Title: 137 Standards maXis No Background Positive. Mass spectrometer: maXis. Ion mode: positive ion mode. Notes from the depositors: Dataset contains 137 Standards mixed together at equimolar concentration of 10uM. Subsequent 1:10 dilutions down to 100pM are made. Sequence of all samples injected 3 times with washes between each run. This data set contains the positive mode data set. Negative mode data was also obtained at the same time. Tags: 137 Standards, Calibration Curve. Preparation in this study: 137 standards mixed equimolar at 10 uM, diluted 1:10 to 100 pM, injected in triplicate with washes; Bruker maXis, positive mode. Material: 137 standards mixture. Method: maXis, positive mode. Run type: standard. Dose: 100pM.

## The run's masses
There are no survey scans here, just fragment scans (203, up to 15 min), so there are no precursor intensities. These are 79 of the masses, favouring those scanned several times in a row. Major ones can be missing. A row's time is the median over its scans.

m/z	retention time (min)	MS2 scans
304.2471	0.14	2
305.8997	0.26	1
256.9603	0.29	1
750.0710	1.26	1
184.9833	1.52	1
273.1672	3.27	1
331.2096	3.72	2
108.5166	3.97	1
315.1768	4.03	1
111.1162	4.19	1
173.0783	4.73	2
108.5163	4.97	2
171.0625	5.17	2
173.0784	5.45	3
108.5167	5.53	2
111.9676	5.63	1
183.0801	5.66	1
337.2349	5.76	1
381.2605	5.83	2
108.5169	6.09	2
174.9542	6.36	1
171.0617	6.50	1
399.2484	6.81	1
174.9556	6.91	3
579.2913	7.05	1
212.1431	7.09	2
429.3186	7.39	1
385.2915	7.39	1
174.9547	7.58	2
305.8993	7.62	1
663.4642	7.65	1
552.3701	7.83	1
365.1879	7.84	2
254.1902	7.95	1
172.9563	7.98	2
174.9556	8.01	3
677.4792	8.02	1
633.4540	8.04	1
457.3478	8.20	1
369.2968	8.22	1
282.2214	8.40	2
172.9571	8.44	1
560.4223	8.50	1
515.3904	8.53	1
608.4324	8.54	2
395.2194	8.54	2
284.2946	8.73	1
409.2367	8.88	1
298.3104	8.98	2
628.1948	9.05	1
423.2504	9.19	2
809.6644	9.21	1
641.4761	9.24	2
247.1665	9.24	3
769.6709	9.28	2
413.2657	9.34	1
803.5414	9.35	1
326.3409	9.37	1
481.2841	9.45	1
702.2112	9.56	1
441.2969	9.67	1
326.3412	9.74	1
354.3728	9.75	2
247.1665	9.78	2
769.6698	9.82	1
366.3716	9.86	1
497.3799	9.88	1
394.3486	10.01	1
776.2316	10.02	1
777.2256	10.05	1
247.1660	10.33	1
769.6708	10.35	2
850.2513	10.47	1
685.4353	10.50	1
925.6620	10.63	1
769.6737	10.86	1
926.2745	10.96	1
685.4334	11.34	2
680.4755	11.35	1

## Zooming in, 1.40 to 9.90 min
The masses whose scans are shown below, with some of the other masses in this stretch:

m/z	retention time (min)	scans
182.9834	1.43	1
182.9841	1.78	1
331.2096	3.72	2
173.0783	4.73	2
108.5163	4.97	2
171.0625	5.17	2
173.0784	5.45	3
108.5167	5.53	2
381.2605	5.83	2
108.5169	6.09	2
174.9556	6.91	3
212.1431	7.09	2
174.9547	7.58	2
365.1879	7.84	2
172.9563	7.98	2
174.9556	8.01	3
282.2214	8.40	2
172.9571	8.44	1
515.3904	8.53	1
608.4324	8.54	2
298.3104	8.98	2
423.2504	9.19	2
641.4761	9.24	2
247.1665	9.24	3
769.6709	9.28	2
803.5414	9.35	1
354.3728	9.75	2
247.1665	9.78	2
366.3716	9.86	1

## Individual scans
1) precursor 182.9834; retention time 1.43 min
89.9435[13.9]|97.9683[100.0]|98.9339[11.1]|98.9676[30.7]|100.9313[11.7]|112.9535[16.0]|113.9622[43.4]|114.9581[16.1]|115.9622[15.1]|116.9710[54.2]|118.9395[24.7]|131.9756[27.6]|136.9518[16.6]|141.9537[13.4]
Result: Not annotated.

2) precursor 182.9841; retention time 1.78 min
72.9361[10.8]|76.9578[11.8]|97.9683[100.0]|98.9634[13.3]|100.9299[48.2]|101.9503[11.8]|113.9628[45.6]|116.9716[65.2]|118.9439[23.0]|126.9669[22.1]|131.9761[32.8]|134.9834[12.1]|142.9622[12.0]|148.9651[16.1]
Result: Likely inorganic or metal-containing ion.

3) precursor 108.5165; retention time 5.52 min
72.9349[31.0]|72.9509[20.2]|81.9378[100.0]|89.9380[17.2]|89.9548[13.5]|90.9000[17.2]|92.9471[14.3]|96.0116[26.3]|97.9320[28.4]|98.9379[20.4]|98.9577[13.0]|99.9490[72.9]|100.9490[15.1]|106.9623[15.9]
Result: Likely inorganic or metal-containing ion.

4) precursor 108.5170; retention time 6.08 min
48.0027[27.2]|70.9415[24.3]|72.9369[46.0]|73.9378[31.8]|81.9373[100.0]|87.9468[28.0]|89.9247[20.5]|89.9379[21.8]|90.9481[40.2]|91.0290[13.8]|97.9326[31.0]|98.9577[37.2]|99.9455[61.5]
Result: Likely inorganic or metal-containing ion.

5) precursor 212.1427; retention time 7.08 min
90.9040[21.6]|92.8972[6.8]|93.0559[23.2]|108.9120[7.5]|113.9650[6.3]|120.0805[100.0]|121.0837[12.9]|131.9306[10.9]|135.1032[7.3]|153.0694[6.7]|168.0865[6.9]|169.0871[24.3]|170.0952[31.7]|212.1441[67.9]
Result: C15H18N+; most likely C15H17N as [M+H]+. No structure assigned.
Peaks: 120.0805 C8H10N+ (C7H8 lost); 153.0694 C12H9+ (C3H9N lost); 170.0952 C12H12N+ (C3H6 lost); 212.1441 C15H18N+ (precursor)

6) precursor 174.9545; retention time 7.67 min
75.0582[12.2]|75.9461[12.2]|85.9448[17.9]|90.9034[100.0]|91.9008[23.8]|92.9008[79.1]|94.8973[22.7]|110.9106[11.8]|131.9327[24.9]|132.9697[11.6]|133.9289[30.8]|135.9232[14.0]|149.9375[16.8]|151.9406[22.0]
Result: Likely inorganic or metal-containing ion. This scan alone may not settle the call.

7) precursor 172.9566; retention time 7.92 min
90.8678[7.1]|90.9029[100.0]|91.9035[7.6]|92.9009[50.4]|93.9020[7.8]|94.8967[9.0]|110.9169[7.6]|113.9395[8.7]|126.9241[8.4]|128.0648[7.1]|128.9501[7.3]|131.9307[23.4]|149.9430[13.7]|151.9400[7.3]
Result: Likely inorganic or metal-containing ion. This scan alone may not settle the call.

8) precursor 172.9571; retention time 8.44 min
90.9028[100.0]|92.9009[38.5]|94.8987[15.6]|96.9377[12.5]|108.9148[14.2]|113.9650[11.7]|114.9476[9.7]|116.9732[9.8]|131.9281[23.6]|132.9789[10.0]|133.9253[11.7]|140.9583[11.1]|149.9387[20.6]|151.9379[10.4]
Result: Likely inorganic or metal-containing ion.

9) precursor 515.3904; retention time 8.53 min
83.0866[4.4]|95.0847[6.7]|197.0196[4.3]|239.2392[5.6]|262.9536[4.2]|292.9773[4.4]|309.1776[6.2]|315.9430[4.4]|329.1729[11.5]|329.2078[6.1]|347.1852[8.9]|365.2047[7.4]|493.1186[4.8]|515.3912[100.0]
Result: No confident match or formula.

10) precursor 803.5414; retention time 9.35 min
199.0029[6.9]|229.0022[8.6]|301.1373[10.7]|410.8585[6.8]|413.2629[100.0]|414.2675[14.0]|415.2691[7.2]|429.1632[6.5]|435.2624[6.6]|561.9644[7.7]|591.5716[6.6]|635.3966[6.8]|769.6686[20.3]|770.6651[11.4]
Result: Ion formula C48H76NaO8+; adduct and structure open.
Peaks: 413.2629 C24H38NaO4+; 635.3966 C39H55O7+

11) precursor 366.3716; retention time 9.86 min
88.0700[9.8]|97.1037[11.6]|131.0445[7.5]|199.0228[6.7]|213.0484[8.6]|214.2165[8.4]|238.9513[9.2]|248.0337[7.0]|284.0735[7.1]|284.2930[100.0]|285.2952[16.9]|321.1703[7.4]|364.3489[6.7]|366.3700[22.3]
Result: Ion formula C24H48NO+; adduct and structure open.
Peaks: 214.2165 C13H28NO+; 284.2930 C18H38NO+ (C6H10 lost); 366.3700 C24H48NO+ (precursor)

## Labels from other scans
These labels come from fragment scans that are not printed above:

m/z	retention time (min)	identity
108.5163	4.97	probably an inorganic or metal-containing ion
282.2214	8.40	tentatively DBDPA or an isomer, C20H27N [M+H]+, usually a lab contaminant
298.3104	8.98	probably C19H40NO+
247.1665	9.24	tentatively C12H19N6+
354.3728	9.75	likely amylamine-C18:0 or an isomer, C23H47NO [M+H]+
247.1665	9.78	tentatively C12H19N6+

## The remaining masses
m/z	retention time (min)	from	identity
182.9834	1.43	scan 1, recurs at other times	no label (perhaps background, or a peak's tail)
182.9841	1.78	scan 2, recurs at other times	probably an inorganic or metal-containing ion (perhaps background, or a peak's tail)
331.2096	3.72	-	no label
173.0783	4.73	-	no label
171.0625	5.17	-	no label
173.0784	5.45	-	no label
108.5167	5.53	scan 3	probably an inorganic or metal-containing ion
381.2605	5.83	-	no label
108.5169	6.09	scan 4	probably an inorganic or metal-containing ion
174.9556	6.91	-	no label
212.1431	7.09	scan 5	probably C15H17N [M+H]+
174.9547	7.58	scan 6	probably an inorganic or metal-containing ion
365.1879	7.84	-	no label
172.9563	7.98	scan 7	probably an inorganic or metal-containing ion
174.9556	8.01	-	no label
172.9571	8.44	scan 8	probably an inorganic or metal-containing ion
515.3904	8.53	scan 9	no label
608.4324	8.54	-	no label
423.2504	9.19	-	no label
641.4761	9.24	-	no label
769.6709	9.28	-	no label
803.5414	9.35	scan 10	C48H76NaO8+
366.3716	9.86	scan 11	C24H48NO+